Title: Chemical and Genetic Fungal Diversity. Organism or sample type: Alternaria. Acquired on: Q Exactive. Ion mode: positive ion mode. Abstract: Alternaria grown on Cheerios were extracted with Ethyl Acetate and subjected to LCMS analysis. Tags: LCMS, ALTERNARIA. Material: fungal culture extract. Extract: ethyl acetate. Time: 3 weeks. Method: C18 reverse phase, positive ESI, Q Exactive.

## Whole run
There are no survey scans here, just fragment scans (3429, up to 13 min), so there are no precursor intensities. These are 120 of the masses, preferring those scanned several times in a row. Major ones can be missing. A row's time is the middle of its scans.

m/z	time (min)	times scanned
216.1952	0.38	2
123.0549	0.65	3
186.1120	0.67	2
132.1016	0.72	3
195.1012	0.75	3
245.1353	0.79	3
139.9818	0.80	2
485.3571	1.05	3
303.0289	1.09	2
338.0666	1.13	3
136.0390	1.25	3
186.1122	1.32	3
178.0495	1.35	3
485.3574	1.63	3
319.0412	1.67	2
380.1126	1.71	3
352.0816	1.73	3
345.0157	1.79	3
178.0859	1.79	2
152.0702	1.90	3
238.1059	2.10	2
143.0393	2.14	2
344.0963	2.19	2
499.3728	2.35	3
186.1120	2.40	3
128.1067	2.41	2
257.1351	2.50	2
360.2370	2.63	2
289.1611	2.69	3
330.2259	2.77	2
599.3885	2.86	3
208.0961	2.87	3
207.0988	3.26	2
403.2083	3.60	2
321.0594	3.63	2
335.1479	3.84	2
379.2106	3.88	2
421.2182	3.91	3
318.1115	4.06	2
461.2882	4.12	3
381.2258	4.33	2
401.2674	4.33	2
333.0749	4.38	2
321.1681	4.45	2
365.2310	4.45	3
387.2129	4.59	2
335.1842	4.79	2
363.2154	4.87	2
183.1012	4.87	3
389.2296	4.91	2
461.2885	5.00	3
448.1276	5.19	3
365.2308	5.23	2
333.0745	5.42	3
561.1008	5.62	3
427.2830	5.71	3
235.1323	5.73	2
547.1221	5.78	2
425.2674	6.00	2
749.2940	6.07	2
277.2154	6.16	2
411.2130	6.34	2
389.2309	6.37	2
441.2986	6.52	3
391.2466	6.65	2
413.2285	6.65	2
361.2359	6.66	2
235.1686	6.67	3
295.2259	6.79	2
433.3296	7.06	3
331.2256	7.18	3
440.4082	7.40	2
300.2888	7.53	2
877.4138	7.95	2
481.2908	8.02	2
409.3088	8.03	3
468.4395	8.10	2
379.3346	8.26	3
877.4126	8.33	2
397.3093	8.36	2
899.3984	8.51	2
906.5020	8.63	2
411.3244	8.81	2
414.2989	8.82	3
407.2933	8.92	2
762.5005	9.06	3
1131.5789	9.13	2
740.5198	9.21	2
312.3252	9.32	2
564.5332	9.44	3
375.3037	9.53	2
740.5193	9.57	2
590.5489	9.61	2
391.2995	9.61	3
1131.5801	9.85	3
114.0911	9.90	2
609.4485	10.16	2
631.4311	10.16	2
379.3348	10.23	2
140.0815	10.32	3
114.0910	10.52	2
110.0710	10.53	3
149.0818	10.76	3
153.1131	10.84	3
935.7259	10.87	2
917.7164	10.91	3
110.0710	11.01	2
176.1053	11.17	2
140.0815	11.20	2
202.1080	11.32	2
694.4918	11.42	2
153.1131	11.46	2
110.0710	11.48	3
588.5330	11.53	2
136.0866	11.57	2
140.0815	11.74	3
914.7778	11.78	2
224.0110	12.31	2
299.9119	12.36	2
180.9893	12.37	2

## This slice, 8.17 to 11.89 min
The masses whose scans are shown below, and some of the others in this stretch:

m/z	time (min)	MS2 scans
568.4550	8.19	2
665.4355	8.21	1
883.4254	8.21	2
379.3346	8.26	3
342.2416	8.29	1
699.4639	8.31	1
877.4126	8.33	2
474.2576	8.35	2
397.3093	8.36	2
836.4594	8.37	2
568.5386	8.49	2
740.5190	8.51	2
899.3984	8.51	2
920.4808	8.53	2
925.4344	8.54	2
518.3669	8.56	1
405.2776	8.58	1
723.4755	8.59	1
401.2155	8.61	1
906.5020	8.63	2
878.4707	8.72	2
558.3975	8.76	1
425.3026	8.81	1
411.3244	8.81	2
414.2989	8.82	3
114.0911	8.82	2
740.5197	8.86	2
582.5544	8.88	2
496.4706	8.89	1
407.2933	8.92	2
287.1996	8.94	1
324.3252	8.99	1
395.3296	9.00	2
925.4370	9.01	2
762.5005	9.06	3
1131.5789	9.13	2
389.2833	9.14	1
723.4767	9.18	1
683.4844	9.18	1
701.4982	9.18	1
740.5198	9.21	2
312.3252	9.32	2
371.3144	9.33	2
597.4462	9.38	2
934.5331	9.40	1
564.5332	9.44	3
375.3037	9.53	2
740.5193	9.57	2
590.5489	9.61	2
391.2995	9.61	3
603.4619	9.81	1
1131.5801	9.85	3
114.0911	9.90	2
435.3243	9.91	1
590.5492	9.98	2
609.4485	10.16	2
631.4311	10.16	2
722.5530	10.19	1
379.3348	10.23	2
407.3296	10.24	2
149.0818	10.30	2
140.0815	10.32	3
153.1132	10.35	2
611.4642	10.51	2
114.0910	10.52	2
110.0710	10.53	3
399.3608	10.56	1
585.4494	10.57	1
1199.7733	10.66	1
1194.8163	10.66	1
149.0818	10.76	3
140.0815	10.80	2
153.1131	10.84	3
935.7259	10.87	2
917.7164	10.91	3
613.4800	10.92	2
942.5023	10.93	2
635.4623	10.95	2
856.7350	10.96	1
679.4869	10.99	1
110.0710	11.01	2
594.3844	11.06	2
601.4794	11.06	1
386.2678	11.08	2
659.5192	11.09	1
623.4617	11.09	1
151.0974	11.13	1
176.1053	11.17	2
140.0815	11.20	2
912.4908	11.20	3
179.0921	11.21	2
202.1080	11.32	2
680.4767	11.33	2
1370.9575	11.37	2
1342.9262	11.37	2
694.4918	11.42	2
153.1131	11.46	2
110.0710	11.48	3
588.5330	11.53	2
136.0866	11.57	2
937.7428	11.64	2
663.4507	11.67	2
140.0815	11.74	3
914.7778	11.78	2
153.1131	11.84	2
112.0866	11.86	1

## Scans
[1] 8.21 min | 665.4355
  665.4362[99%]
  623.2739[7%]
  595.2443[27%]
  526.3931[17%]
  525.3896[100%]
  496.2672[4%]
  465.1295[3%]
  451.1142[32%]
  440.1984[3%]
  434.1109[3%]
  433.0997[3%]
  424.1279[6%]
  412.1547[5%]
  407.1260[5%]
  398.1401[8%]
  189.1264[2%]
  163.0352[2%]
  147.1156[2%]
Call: Ion formula probably C39H62NaO7+. Another ion of the same compound would help confirm this. Estimated probability 0.82.
Fragment ions: 525.3896 C32H54NaO4+ | 665.4362 C39H62NaO7+ precursor

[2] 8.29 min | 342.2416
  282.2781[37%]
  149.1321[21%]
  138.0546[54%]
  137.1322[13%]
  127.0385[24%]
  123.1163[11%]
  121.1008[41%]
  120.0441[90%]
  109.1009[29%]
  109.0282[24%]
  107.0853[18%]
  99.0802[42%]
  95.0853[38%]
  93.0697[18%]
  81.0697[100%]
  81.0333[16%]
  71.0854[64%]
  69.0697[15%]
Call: [M+H]+ of C22H31NO2; a weak lead is CC(C)=CCCC(C)=CCCC(C)=CCOC(=O)c1ccccc1N or something close to it. Estimated probability 0.51. Class: Prenol lipids.
Fragment ions: 69.0697 C5H9+ | 71.0854 C5H11+ | 81.0333 C5H5O+ | 81.0697 C6H9+ | 93.0697 C7H9+ | 95.0853 C7H11+ | 99.0802 C6H11O+ | 107.0853 C8H11+ | 109.0282 C6H5O2+ | 109.1009 C8H13+ | 120.0441 C7H6NO+ | 121.1008 C9H13+ | 123.1163 C9H15+ | 137.1322 C10H17+ | 138.0546 C7H8NO2+ | 149.1321 C11H17+
Candidates for C22H31NO2 [M+H]+, with the chance of each: CC(C)=CCCC(C)=CCCC(C)=CCOC(=O)c1ccccc1N: 37% | CC(C)=CCCC(C)=CCCC(C)=CCNc1ccccc1C(=O)O: 6% | CC(C)=CCCC(C)=CCCC(C)=CCNc1ccc(C(=O)O)cc1: 4% | not listed: 53%

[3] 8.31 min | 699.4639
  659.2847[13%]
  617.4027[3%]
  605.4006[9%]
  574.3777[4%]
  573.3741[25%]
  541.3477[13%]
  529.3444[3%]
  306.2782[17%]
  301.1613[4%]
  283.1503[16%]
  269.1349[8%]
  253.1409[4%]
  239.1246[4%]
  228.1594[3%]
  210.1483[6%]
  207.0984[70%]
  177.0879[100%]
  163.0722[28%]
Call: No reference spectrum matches. Formula: undetermined.

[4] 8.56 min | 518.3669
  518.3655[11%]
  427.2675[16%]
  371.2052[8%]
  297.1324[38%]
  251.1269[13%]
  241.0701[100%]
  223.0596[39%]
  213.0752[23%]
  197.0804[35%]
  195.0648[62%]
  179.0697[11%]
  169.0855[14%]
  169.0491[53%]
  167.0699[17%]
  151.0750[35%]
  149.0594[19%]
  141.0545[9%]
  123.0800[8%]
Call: Ion C27H52NO8+, likely [M+NH4]+ of C27H48O8; structure open. Estimated probability 0.94.
Fragment ions: 123.0800 C8H11O+ | 141.0545 C7H9O3+ | 149.0594 C9H9O2+ | 151.0750 C9H11O2+ | 167.0699 C9H11O3+ | 169.0491 C8H9O4+ | 169.0855 C9H13O3+ | 179.0697 C10H11O3+ | 195.0648 C10H11O4+ | 197.0804 C10H13O4+ | 213.0752 C10H13O5+ | 223.0596 C11H11O5+ | 241.0701 C11H13O6+ | 251.1269 C14H19O4+ | 518.3655 C27H52NO8+ precursor

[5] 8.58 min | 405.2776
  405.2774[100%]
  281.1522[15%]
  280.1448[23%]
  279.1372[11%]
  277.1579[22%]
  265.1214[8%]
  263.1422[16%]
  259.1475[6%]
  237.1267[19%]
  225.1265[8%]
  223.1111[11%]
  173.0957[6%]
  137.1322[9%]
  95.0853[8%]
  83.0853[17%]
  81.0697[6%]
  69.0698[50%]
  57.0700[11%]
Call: Ion formula probably C28H37O2+. Estimated probability 0.55.
Fragment ions: 57.0700 C4H9+ | 69.0698 C5H9+ | 81.0697 C6H9+ | 83.0853 C6H11+ | 95.0853 C7H11+ | 137.1322 C10H17+ | 173.0957 C12H13O+ | 223.1111 C16H15O+ | 225.1265 C16H17O+ | 237.1267 C17H17O+ | 259.1475 C20H19+ | 263.1422 C19H19O+ | 265.1214 C18H17O2+ | 277.1579 C20H21O+ | 279.1372 C19H19O2+ | 280.1448 C19H20O2+• | 281.1522 C19H21O2+ | 405.2774 C28H37O2+ precursor

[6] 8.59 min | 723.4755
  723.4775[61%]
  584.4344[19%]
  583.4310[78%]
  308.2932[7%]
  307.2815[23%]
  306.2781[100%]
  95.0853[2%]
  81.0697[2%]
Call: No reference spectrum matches. Formula: undetermined.

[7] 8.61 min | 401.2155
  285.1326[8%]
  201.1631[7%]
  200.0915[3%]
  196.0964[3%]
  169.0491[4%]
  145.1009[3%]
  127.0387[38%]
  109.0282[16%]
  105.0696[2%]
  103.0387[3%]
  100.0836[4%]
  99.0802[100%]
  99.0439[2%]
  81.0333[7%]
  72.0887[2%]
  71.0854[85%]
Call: Ion C20H33O8+, likely [M+H]+ of C20H32O8; structure open. Estimated probability 0.74.
Fragment ions: 71.0854 C5H11+ | 81.0333 C5H5O+ | 99.0802 C6H11O+ | 109.0282 C6H5O2+ | 127.0387 C6H7O3+ | 201.1631 C15H21+ | 285.1326 C14H21O6+

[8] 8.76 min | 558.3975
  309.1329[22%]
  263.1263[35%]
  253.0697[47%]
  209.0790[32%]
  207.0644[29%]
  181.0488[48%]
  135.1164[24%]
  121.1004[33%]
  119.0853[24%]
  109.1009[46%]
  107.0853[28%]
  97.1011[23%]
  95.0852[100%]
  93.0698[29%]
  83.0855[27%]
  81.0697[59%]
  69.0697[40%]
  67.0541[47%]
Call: Ion C30H56NO8+, likely [M+NH4]+ of C30H52O8; structure open. Estimated probability 0.91. Class: Carboxylic acids and derivatives.
Fragment ions: 67.0541 C5H7+ | 69.0697 C5H9+ | 81.0697 C6H9+ | 83.0855 C6H11+ | 93.0698 C7H9+ | 95.0852 C7H11+ | 97.1011 C7H13+ | 107.0853 C8H11+ | 109.1009 C8H13+ | 119.0853 C9H11+ | 121.1004 C9H13+ | 135.1164 C10H15+ | 181.0488 C9H9O4+ | 207.0644 C11H11O4+ | 253.0697 C12H13O6+ | 263.1263 C15H19O4+

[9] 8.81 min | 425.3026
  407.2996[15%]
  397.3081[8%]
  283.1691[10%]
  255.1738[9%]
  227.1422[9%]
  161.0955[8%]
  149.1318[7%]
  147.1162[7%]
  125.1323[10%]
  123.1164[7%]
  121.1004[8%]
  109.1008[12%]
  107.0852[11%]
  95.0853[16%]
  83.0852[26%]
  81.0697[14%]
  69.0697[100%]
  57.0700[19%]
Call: Level 3: related to the [M+H]+ ion of Ergosterol peroxide, CC(C)C(C)C=CC(C)C1CCC2C1(C)CCC1C23C=CC2(CC(O)CCC12C)OO3, with -H4 (-4.0313 Da). Ion C28H41O3+, neutral C28H40O3. The formula is firmer than the structure.
Fragment ions: 57.0700 C4H9+ | 69.0697 C5H9+ | 81.0697 C6H9+ | 83.0852 C6H11+ | 95.0853 C7H11+ | 107.0852 C8H11+ | 109.1008 C8H13+ | 121.1004 C9H13+ | 123.1164 C9H15+ | 147.1162 C11H15+ | 149.1318 C11H17+ | 161.0955 C11H13O+

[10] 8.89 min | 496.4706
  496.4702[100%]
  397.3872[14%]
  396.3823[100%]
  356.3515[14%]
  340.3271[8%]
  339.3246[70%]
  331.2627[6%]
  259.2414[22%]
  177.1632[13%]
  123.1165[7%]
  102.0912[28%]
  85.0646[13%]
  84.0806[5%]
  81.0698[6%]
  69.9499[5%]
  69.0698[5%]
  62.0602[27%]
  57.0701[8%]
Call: Ion C31H62NO3+, likely [M+H]+ of C31H61NO3; structure open. Estimated probability 0.90.
Fragment ions: 57.0701 C4H9+ | 62.0602 C2H8NO+ | 69.0698 C5H9+ | 81.0698 C6H9+ | 84.0806 C5H10N+ | 85.0646 C5H9O+ | 102.0912 C5H12NO+ | 123.1165 C9H15+ | 177.1632 C13H21+ | 259.2414 C19H31+ | 339.3246 C22H43O2+ | 356.3515 C22H46NO2+ | 396.3823 C25H50NO2+ | 496.4702 C31H62NO3+ precursor
Candidates for C31H61NO3 [M+H]+, with the chance of each: CCCCCCCCCCCCCCCCCCCC(=O)OCCN1C(C)(C)CC(O)CC1(C)C (in silico): 15% | not listed: 85%

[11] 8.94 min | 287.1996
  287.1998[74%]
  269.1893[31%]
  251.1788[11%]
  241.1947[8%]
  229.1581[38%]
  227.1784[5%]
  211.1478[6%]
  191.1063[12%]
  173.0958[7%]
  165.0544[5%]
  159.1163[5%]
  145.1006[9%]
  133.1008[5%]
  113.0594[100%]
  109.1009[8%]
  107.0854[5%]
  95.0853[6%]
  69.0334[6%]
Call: The ion is C19H27O2+. Estimated probability 1.00.
Fragment ions: 69.0334 C4H5O+ | 95.0853 C7H11+ | 107.0854 C8H11+ | 109.1009 C8H13+ | 113.0594 C6H9O2+ | 133.1008 C10H13+ | 145.1006 C11H13+ | 159.1163 C12H15+ | 173.0958 C12H13O+ | 191.1063 C12H15O2+ loss of C7H12 | 211.1478 C16H19+ loss of C3H8O2 | 227.1784 C17H23+ loss of C2H4O2 | 229.1581 C16H21O+ loss of C3H6O | 241.1947 C18H25+ loss of CH2O2 | 251.1788 C19H23+ loss of 2 H2O | 269.1893 C19H25O+ loss of H2O | 287.1998 C19H27O2+ precursor

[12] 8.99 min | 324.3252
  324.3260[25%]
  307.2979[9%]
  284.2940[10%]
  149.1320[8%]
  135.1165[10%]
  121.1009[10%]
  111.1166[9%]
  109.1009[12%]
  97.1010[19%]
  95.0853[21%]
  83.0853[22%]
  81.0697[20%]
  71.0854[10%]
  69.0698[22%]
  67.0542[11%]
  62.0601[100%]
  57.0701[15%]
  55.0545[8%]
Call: The ion is C21H42NO+. Estimated probability 0.99.
Fragment ions: 55.0545 C4H7+ | 57.0701 C4H9+ | 62.0601 C2H8NO+ | 67.0542 C5H7+ | 69.0698 C5H9+ | 71.0854 C5H11+ | 81.0697 C6H9+ | 83.0853 C6H11+ | 95.0853 C7H11+ | 97.1010 C7H13+ | 109.1009 C8H13+ | 111.1166 C8H15+ | 121.1009 C9H13+ | 135.1165 C10H15+ | 149.1320 C11H17+ | 284.2940 C18H38NO+ loss of C3H4 | 307.2979 C21H39O+ loss of NH3 | 324.3260 C21H42NO+ precursor

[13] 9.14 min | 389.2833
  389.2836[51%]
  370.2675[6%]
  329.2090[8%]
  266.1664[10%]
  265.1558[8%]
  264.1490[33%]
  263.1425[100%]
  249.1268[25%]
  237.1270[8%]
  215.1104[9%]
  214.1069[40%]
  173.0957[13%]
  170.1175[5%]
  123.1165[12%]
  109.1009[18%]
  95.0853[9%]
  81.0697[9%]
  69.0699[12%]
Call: Ion formula probably C28H37O+. Another ion of the same compound would help confirm this. Estimated probability 0.57.
Fragment ions: 69.0699 C5H9+ | 81.0697 C6H9+ | 95.0853 C7H11+ | 109.1009 C8H13+ | 123.1165 C9H15+ | 173.0957 C12H13O+ | 237.1270 C17H17O+ | 249.1268 C18H17O+ | 263.1425 C19H19O+ | 389.2836 C28H37O+ precursor

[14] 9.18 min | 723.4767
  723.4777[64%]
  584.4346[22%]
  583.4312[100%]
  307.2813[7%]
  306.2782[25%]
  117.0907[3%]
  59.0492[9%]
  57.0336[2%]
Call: Ion C42H68NaO8+, likely [M+Na]+ of C42H68O8; structure open. Another ion of the same compound would help confirm this. Estimated probability 0.71.
Fragment ions: 59.0492 C3H7O+ | 583.4312 C35H60NaO5+ | 723.4777 C42H68NaO8+ precursor

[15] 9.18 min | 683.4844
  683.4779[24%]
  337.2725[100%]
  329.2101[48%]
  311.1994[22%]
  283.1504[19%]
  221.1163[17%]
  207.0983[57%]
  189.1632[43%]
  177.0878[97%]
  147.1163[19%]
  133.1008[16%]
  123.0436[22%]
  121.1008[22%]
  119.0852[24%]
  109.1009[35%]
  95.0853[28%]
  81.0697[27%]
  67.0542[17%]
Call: The ion is C40H68NaO7+. Another ion of the same compound would help confirm this. Estimated probability 0.94.
Fragment ions: 67.0542 C5H7+ | 81.0697 C6H9+ | 95.0853 C7H11+ | 109.1009 C8H13+ | 119.0852 C9H11+ | 121.1008 C9H13+ | 123.0436 C7H7O2+ | 133.1008 C10H13+ | 147.1163 C11H15+ | 177.0878 C9H14NaO2+ | 189.1632 C14H21+ | 207.0983 C10H16NaO3+ | 221.1163 C13H17O3+ | 283.1504 C13H24NaO5+ | 311.1994 C21H27O2+ | 329.2101 C21H29O3+ | 337.2725 C21H37O3+ | 683.4779 C40H68NaO7+ precursor

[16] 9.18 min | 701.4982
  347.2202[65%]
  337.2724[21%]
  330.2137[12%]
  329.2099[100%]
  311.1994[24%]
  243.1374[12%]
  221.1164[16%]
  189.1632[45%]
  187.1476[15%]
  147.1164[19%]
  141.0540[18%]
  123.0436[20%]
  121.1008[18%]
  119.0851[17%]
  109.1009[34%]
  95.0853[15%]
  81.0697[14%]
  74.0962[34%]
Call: Ion C42H69O8+, likely [M+H]+ of C42H68O8; structure open. Estimated probability 0.78.
Fragment ions: 81.0697 C6H9+ | 95.0853 C7H11+ | 109.1009 C8H13+ | 119.0851 C9H11+ | 121.1008 C9H13+ | 123.0436 C7H7O2+ | 141.0540 C7H9O3+ | 147.1164 C11H15+ | 187.1476 C14H19+ | 189.1632 C14H21+ | 221.1164 C13H17O3+ | 243.1374 C16H19O2+ | 311.1994 C21H27O2+ | 329.2099 C21H29O3+ | 337.2724 C21H37O3+ | 347.2202 C21H31O4+

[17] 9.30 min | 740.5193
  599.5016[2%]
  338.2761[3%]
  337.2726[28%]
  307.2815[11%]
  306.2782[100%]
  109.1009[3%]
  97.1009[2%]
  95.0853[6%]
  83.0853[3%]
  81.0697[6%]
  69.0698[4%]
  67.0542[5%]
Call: LNAPE 18:2/N-18:2, CCCCCC=CCC=CCCCCCCCC(=O)NCCOP(=O)(O)OCC(O)COC(=O)CCCCCCCC=CCC=CCCCCC or a close isomer (C41H74NO8P, [M+H]+). Estimated probability 0.95. Class: Glycerophospholipids.
Fragment ions: 67.0542 C5H7+ | 69.0698 C5H9+ | 81.0697 C6H9+ | 95.0853 C7H11+ | 306.2782 C20H36NO+ | 337.2726 C21H37O3+
Candidates for C41H74NO8P [M+H]+, with the chance of each: LNAPE 18:2/N-18:2, CCCCCC=CCC=CCCCCCCCC(=O)NCCOP(=O)(O)OCC(O)COC(=O)CCCCCCCC=CCC=CCCCCC: 45% | not listed: 55%

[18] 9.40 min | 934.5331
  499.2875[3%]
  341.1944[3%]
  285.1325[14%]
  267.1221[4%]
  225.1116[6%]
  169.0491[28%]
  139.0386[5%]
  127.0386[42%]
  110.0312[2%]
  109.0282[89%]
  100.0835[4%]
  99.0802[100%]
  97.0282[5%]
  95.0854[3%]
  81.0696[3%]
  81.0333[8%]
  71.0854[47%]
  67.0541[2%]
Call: Ion C46H80NO18+, likely [M+NH4]+ of C46H76O18; structure open. Estimated probability 0.90.
Fragment ions: 71.0854 C5H11+ | 81.0333 C5H5O+ | 97.0282 C5H5O2+ | 99.0802 C6H11O+ | 109.0282 C6H5O2+ | 127.0386 C6H7O3+ | 139.0386 C7H7O3+ | 169.0491 C8H9O4+ | 225.1116 C12H17O4+ | 267.1221 C14H19O5+ | 285.1325 C14H21O6+

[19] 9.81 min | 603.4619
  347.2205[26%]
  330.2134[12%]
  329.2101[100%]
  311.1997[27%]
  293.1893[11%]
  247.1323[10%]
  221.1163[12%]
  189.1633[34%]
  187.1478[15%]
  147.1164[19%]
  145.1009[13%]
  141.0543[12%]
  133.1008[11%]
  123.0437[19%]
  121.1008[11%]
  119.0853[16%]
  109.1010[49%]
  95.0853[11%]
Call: Ion C37H63O6+, likely [M+H]+ of C37H62O6; structure open. Estimated probability 0.79.
Fragment ions: 95.0853 C7H11+ | 109.1010 C8H13+ | 119.0853 C9H11+ | 121.1008 C9H13+ | 123.0437 C7H7O2+ | 133.1008 C10H13+ | 141.0543 C7H9O3+ | 145.1009 C11H13+ | 147.1164 C11H15+ | 187.1478 C14H19+ | 189.1633 C14H21+ | 221.1163 C13H17O3+ | 247.1323 C15H19O3+ | 293.1893 C21H25O+ | 311.1997 C21H27O2+ | 329.2101 C21H29O3+ | 347.2205 C21H31O4+

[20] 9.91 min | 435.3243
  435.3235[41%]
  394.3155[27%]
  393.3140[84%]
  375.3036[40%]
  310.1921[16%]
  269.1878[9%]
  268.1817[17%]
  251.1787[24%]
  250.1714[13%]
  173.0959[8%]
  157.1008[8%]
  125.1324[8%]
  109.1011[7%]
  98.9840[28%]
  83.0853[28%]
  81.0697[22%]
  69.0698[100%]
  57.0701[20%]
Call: Ion C30H43O2+, likely [M+H-2H2O]+ of C30H46O4; structure open. Estimated probability 0.85. Class: Steroids and steroid derivatives.
Fragment ions: 57.0701 C4H9+ | 69.0698 C5H9+ | 81.0697 C6H9+ | 83.0853 C6H11+ | 109.1011 C8H13+ | 125.1324 C9H17+ | 157.1008 C12H13+ | 173.0959 C12H13O+ | 250.1714 C19H22+• | 251.1787 C19H23+ | 268.1817 C19H24O+• | 310.1921 C21H26O2+• | 375.3036 C28H39+ loss of C2H4O2 | 393.3140 C28H41O+ loss of C2H2O | 435.3235 C30H43O2+ precursor

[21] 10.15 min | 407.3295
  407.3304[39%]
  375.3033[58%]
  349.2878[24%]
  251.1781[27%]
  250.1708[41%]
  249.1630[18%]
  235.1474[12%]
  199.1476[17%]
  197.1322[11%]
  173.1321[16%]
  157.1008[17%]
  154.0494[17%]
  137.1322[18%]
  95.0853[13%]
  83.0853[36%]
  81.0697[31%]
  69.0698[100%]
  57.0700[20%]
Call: The ion is C29H43O+. Estimated probability 0.97. Class: Steroids and steroid derivatives.
Fragment ions: 57.0700 C4H9+ | 69.0698 C5H9+ | 81.0697 C6H9+ | 83.0853 C6H11+ | 95.0853 C7H11+ | 137.1322 C10H17+ | 157.1008 C12H13+ | 173.1321 C13H17+ | 197.1322 C15H17+ | 199.1476 C15H19+ | 235.1474 C18H19+ | 249.1630 C19H21+ | 250.1708 C19H22+• | 251.1781 C19H23+ | 349.2878 C26H37+ loss of C3H6O | 375.3033 C28H39+ loss of CH4O | 407.3304 C29H43O+ precursor
Candidates for C29H46O3 [M+H-2H2O]+, with the chance of each: COC1C=C2C(=CCC3(C)C2CCC3C(C)C=CC(C)C(C)C)C2(C)CCC(O)CC12O: 22% | COC1C2=C3CCC(C(C)C=CC(C)C(C)C)C3(C)CCC2C2(C)CCC(O)CC23OC13: 8% | not listed: 70%

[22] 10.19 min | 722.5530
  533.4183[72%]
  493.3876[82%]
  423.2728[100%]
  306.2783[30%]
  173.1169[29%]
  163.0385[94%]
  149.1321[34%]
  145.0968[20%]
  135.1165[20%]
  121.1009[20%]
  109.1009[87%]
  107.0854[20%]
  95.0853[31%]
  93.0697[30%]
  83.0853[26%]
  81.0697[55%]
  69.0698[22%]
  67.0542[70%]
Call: The ion is C42H76NO8+. Estimated probability 0.93. Class: Glycerolipids.
Fragment ions: 67.0542 C5H7+ | 69.0698 C5H9+ | 81.0697 C6H9+ | 83.0853 C6H11+ | 93.0697 C7H9+ | 95.0853 C7H11+ | 107.0854 C8H11+ | 109.1009 C8H13+ | 121.1009 C9H13+ | 135.1165 C10H15+ | 149.1321 C11H17+ | 163.0385 C9H7O3+ | 173.1169 C9H17O3+ | 306.2783 C20H36NO+ | 423.2728 C24H39O6+ | 493.3876 C30H53O5+ | 533.4183 C33H57O5+

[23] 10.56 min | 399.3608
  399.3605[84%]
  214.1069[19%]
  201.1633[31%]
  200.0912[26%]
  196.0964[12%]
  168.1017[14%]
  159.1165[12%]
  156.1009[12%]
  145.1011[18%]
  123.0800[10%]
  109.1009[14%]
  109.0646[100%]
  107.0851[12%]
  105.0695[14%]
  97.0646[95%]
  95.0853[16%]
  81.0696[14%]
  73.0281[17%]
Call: Ion C28H47O+, likely [M+H]+ of C28H46O; structure open. Estimated probability 0.98. Class: Steroids and steroid derivatives.
Fragment ions: 81.0696 C6H9+ | 95.0853 C7H11+ | 97.0646 C6H9O+ | 105.0695 C8H9+ | 107.0851 C8H11+ | 109.0646 C7H9O+ | 109.1009 C8H13+ | 123.0800 C8H11O+ | 145.1011 C11H13+ | 159.1165 C12H15+ | 201.1633 C15H21+ | 399.3605 C28H47O+ precursor

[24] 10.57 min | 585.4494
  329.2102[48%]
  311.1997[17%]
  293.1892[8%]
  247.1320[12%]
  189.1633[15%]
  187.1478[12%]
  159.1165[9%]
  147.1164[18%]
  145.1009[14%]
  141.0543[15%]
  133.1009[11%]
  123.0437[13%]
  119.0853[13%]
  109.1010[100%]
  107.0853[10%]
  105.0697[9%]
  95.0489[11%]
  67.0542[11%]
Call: Ion formula probably C37H61O5+. Estimated probability 0.81.
Fragment ions: 67.0542 C5H7+ | 95.0489 C6H7O+ | 105.0697 C8H9+ | 107.0853 C8H11+ | 109.1010 C8H13+ | 119.0853 C9H11+ | 123.0437 C7H7O2+ | 133.1009 C10H13+ | 141.0543 C7H9O3+ | 145.1009 C11H13+ | 147.1164 C11H15+ | 159.1165 C12H15+ | 187.1478 C14H19+ | 189.1633 C14H21+ | 247.1320 C15H19O3+ | 293.1892 C21H25O+ | 311.1997 C21H27O2+ | 329.2102 C21H29O3+

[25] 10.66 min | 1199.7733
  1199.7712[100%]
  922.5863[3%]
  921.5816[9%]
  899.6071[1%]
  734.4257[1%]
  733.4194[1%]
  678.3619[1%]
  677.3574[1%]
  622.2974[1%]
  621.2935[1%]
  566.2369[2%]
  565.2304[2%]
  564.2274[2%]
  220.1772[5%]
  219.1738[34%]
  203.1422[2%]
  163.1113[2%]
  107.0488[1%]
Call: Likely Antioxidant 1010, CC(C)(C)c1cc(CCC(=O)OCC(COC(=O)CCc2cc(C(C)(C)C)c(O)c(C(C)(C)C)c2)(COC(=O)CCc2cc(C(C)(C)C)c(O)c(C(C)(C)C)c2)COC(=O)CCc2cc(C(C)(C)C)c(O)c(C(C)(C)C)c2)cc(C(C)(C)C)c1O (C73H108O12, [M+Na]+). Estimated probability 0.71.
Fragment ions: 163.1113 C11H15O+ | 203.1422 C14H19O+ | 219.1738 C15H23O+ from *Cc1cc(C(C)(C)C)c(O)c(C(C)(C)C)c1 | 921.5816 C56H82NaO9+ | 1199.7712 C73H108NaO12+ precursor
Candidates for C73H108O12 [M+Na]+, with the chance of each: Antioxidant 1010, CC(C)(C)c1cc(CCC(=O)OCC(COC(=O)CCc2cc(C(C)(C)C)c(O)c(C(C)(C)C)c2)(COC(=O)CCc2cc(C(C)(C)C)c(O)c(C(C)(C)C)c2)COC(=O)CCc2cc(C(C)(C)C)c(O)c(C(C)(C)C)c2)cc(C(C)(C)C)c1O: 71% | not listed: 29%

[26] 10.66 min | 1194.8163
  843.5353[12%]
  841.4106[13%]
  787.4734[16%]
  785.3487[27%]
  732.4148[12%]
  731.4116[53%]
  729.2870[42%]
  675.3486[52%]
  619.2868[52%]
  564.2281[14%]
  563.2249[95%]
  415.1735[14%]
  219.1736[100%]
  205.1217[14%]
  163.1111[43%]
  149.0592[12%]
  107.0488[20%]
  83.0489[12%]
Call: Elutes with scan 25, and together they fit one molecule, C73H108O12, as [M+Na]+ there and [M+NH4]+ here. Likely Antioxidant 1010, CC(C)(C)c1cc(CCC(=O)OCC(COC(=O)CCc2cc(C(C)(C)C)c(O)c(C(C)(C)C)c2)(COC(=O)CCc2cc(C(C)(C)C)c(O)c(C(C)(C)C)c2)COC(=O)CCc2cc(C(C)(C)C)c(O)c(C(C)(C)C)c2)cc(C(C)(C)C)c1O (C73H108O12, [M+NH4]+). Estimated probability 0.84.
Fragment ions: 83.0489 C5H7O+ | 107.0488 C7H7O+ hydroxybenzyl | 149.0592 C9H9O2+ | 163.1111 C11H15O+ | 205.1217 C13H17O2+ | 219.1736 C15H23O+ from *Cc1cc(C(C)(C)C)c(O)c(C(C)(C)C)c1 | 415.1735 C23H27O7+ | 675.3486 C40H51O9+ | 729.2870 C41H45O12+ | 731.4116 C44H59O9+ | 785.3487 C45H53O12+ | 787.4734 C48H67O9+ | 841.4106 C49H61O12+ | 843.5353 C52H75O9+
Candidates for C73H108O12 [M+NH4]+, with the chance of each: Antioxidant 1010, CC(C)(C)c1cc(CCC(=O)OCC(COC(=O)CCc2cc(C(C)(C)C)c(O)c(C(C)(C)C)c2)(COC(=O)CCc2cc(C(C)(C)C)c(O)c(C(C)(C)C)c2)COC(=O)CCc2cc(C(C)(C)C)c(O)c(C(C)(C)C)c2)cc(C(C)(C)C)c1O: 84% | not listed: 16%

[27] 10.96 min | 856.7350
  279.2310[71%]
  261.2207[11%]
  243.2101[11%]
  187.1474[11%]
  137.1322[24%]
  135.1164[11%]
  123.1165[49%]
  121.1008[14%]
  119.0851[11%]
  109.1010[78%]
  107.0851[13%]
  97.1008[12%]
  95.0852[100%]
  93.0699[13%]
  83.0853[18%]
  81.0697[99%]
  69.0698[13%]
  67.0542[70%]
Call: Ion formula probably C54H98NO6+.
Fragment ions: 67.0542 C5H7+ | 69.0698 C5H9+ | 81.0697 C6H9+ | 83.0853 C6H11+ | 93.0699 C7H9+ | 95.0852 C7H11+ | 97.1008 C7H13+ | 107.0851 C8H11+ | 109.1010 C8H13+ | 119.0851 C9H11+ | 121.1008 C9H13+ | 123.1165 C9H15+ | 135.1164 C10H15+ | 137.1322 C10H17+ | 187.1474 C14H19+ | 243.2101 C18H27+ | 261.2207 C18H29O+ | 279.2310 C18H31O2+

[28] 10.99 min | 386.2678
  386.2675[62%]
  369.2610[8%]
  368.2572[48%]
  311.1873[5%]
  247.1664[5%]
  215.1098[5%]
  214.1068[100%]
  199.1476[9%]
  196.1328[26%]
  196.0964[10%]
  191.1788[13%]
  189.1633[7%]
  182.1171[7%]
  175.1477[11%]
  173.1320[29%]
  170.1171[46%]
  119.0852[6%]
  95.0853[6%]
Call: Ion C24H36NO3+, likely [M+H]+ of C24H35NO3; structure open. Estimated probability 0.92.
Fragment ions: 95.0853 C7H11+ | 119.0852 C9H11+ | 170.1171 C9H16NO2+ | 173.1320 C13H17+ | 175.1477 C13H19+ | 182.1171 C10H16NO2+ | 189.1633 C14H21+ | 191.1788 C14H23+ | 196.0964 C10H14NO3+ | 196.1328 C11H18NO2+ | 199.1476 C15H19+ | 368.2572 C24H34NO2+ loss of H2O | 386.2675 C24H36NO3+ precursor

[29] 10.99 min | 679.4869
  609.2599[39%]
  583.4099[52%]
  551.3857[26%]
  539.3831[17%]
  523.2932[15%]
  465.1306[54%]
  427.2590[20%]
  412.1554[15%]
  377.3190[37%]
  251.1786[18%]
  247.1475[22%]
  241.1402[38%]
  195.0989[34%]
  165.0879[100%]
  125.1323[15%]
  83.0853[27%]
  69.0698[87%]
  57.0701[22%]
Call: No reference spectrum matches. Formula: undetermined. By mass alone: 125.1323 C9H17+, 83.0853 C6H11+, 69.0698 C5H9+, 57.0701 C4H9+.

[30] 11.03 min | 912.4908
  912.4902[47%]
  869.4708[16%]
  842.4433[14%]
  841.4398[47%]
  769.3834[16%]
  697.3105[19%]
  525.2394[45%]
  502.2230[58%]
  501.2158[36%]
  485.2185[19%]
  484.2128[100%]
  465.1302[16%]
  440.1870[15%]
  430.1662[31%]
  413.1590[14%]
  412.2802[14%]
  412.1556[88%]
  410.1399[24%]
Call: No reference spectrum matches. Formula: undetermined.

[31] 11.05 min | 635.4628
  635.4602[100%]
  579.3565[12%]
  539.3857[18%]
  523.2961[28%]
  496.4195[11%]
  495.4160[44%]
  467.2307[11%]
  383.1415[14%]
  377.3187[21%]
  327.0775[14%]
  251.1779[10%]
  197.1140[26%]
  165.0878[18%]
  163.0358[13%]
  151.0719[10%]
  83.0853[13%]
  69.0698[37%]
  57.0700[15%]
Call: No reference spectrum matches. Formula: undetermined. By mass alone: 83.0853 C6H11+, 69.0698 C5H9+, 57.0700 C4H9+.

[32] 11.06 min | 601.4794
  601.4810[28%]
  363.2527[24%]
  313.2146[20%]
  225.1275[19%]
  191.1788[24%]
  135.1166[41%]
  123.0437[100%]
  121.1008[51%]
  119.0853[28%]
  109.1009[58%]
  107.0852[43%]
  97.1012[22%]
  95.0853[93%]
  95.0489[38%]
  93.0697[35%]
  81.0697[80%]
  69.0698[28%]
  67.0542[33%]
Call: Ion formula probably C38H65O5+. Estimated probability 0.78.
Fragment ions: 67.0542 C5H7+ | 69.0698 C5H9+ | 81.0697 C6H9+ | 93.0697 C7H9+ | 95.0489 C6H7O+ | 95.0853 C7H11+ | 97.1012 C7H13+ | 107.0852 C8H11+ | 109.1009 C8H13+ | 119.0853 C9H11+ | 121.1008 C9H13+ | 123.0437 C7H7O2+ | 135.1166 C10H15+ | 191.1788 C14H23+ | 225.1275 C16H17O+ | 313.2146 C21H29O2+ | 363.2527 C22H35O4+ | 601.4810 C38H65O5+ precursor

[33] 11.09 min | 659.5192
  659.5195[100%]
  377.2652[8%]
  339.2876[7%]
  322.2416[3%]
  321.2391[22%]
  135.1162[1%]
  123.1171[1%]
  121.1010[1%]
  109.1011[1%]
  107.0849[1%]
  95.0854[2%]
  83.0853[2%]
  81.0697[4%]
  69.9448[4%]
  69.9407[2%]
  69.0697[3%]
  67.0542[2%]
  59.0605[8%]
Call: Ion C39H72NaO6+, likely [M+Na]+ of C39H72O6; structure open. Estimated probability 0.84.
Fragment ions: 67.0542 C5H7+ | 69.0697 C5H9+ | 81.0697 C6H9+ | 83.0853 C6H11+ | 95.0854 C7H11+ | 107.0849 C8H11+ | 109.1011 C8H13+ | 121.1010 C9H13+ | 123.1171 C9H15+ | 135.1162 C10H15+ | 321.2391 C18H34NaO3+ | 339.2876 C21H39O3+ | 377.2652 C21H38NaO4+ | 659.5195 C39H72NaO6+ precursor
Candidates for C39H72O6 [M+Na]+, with the chance of each: CCCCCCC(O)CC=CCCCCCCCC(=O)OCCCOC(=O)CCCCCCCC=CCC(O)CCCCCC: 11% | CCCCCCCCC1OC1CCCCCCCC(=O)OCC(C)OC(=O)CCCCCCCC1OC1CCCCCCCC: 5% | not listed: 84%

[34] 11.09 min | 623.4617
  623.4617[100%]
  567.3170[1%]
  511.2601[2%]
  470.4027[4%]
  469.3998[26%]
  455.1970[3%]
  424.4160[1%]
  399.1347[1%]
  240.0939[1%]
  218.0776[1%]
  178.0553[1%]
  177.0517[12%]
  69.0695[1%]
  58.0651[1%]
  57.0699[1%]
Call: Ion formula probably C38H64NaO5+. Another ion of the same compound would help confirm this. Estimated probability 0.76.
Fragment ions: 177.0517 C8H10NaO3+ | 469.3998 C30H54NaO2+ | 623.4617 C38H64NaO5+ precursor

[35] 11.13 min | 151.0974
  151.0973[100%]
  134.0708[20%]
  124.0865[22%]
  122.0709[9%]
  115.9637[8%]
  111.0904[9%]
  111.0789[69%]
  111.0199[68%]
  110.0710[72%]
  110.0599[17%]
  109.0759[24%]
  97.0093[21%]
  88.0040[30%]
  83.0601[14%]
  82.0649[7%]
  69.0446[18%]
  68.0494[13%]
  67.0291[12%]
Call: The ion is C7H11N4+. Estimated probability 0.91.
Fragment ions: 67.0291 C3H3N2+ loss of C4H8N2 | 68.0494 C4H6N+ loss of C3H5N3 | 69.0446 C3H5N2+ loss of C4H6N2 | 82.0649 C5H8N+ loss of C2H3N3 | 83.0601 C4H7N2+ loss of C3H4N2 | 109.0759 C6H9N2+ loss of CH2N2 | 110.0710 C5H8N3+ loss of C2H3N | 111.0904 C6H11N2+ loss of CN2 | 122.0709 C6H8N3+ loss of CH3N | 124.0865 C6H10N3+ loss of HCN | 134.0708 C7H8N3+ loss of NH3 | 151.0973 C7H11N4+ precursor

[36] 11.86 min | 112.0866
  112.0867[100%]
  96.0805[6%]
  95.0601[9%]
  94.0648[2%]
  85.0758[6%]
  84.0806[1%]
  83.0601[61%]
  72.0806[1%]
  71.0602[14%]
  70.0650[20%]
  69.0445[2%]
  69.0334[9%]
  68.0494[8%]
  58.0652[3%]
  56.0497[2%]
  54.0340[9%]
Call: Ion C5H10N3+, likely [M+H]+ of C5H9N3; structure open. Estimated probability 0.92.
Fragment ions: 54.0340 C3H4N+ loss of C2H6N2 | 58.0652 C3H8N+ loss of C2H2N2 | 68.0494 C4H6N+ loss of CH4N2 | 70.0650 C4H8N+ loss of CH2N2 | 71.0602 C3H7N2+ loss of C2H3N | 83.0601 C4H7N2+ loss of CH3N | 85.0758 C4H9N2+ loss of HCN | 95.0601 C5H7N2+ loss of NH3 | 112.0867 C5H10N3+ precursor

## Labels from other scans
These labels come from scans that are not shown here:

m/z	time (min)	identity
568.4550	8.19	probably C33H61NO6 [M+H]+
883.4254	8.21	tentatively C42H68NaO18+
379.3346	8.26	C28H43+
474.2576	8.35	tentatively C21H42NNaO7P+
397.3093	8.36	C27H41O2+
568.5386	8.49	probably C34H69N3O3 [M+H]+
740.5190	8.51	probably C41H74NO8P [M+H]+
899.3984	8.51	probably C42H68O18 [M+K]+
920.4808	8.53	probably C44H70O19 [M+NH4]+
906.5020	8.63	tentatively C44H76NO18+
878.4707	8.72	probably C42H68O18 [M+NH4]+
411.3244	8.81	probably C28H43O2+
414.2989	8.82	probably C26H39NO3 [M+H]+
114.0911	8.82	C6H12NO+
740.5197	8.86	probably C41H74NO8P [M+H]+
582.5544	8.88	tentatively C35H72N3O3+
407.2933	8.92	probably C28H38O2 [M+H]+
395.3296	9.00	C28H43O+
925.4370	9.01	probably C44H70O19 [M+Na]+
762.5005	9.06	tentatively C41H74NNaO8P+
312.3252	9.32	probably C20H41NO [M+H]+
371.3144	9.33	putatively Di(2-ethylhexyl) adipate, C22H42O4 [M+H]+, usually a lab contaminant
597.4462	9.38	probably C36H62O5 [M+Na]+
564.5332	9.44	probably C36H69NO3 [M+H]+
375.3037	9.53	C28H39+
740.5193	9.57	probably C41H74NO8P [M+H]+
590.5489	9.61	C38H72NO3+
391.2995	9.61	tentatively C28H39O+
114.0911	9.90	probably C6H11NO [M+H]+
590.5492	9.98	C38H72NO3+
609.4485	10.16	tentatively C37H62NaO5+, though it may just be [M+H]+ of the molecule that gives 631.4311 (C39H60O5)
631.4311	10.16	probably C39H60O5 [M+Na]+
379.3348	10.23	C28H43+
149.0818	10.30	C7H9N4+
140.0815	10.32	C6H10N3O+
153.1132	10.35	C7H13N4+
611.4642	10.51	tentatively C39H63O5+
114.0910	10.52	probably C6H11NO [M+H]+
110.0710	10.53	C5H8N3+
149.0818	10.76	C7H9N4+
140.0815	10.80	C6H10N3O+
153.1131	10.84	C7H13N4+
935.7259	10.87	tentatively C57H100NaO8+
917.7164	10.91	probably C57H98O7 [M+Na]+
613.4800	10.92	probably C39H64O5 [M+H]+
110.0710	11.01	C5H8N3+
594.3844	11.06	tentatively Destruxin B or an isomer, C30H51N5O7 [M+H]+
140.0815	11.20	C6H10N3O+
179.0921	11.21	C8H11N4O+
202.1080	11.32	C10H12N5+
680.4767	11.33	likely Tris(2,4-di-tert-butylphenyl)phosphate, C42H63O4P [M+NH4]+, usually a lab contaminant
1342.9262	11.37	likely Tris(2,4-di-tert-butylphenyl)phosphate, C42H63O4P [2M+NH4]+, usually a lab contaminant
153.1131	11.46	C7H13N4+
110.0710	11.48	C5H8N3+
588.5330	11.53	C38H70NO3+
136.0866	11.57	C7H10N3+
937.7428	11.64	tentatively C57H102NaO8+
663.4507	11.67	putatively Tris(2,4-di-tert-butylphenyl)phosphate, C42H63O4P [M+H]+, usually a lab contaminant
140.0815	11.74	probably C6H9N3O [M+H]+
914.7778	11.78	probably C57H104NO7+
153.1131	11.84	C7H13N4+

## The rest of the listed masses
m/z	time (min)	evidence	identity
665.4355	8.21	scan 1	tentatively C39H62NaO7+
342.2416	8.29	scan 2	tentatively CC(C)=CCCC(C)=CCCC(C)=CCOC(=O)c1ccccc1N or an isomer, C22H31NO2 [M+H]+
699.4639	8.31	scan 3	unknown
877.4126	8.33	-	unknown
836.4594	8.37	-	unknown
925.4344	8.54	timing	probably [M+Na]+ of the molecule that gives 920.4808 (C44H70O19)
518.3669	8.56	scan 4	probably C27H48O8 [M+NH4]+
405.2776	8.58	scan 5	tentatively C28H37O2+
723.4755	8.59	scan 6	unknown
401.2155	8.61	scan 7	probably C20H32O8 [M+H]+
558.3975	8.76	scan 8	probably C30H52O8 [M+NH4]+
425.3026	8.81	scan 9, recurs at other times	probably C28H40O3 [M+H]+ (perhaps background, or a peak's tail)
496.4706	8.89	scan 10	probably C31H61NO3 [M+H]+
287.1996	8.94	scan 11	C19H27O2+
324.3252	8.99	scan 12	C21H42NO+
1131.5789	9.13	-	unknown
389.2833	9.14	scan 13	tentatively C28H37O+
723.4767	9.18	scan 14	probably C42H68O8 [M+Na]+
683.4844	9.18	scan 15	probably C40H68NaO7+
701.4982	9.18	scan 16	probably C42H68O8 [M+H]+
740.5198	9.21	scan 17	LNAPE 18:2/N-18:2 or an isomer, C41H74NO8P [M+H]+
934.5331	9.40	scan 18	probably C46H76O18 [M+NH4]+
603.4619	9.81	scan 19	probably C37H62O6 [M+H]+
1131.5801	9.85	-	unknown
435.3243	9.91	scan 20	probably C30H46O4 [M+H-2H2O]+
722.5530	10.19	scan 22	C42H76NO8+
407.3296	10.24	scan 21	C29H43O+
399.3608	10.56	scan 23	probably C28H46O [M+H]+
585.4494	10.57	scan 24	tentatively C37H61O5+
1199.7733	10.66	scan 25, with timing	probably [M+Na]+ of the molecule that gives 1194.8163 (likely Antioxidant 1010), usually a lab contaminant
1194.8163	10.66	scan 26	likely Antioxidant 1010, C73H108O12 [M+NH4]+, usually a lab contaminant
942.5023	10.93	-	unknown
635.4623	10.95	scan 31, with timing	probably [M+Na]+ of the molecule that gives 613.4800 (C39H64O5)
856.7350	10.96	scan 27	tentatively C54H98NO6+
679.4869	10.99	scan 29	unknown
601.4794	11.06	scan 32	tentatively C38H65O5+
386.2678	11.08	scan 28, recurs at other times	probably C24H35NO3 [M+H]+ (perhaps background, or a peak's tail)
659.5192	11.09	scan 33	probably C39H72O6 [M+Na]+
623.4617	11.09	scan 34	tentatively C38H64NaO5+
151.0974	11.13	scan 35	C7H11N4+
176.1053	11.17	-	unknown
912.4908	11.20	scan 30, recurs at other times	unknown (perhaps background, or a peak's tail)
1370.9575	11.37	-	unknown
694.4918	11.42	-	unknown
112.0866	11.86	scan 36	probably C5H9N3 [M+H]+

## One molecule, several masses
- At 8.53 min, 2 masses probably come from one molecule, C44H70O19: 920.4808 [M+NH4]+ and 925.4344 [M+Na]+.
- At 10.66 min, 2 masses probably come from one molecule, likely Antioxidant 1010 (C73H108O12), usually a lab contaminant: 1194.8163 [M+NH4]+ and 1199.7733 [M+Na]+.
- At 10.92 min, 2 masses probably come from one molecule, C39H64O5: 613.4800 [M+H]+ and 635.4623 [M+Na]+.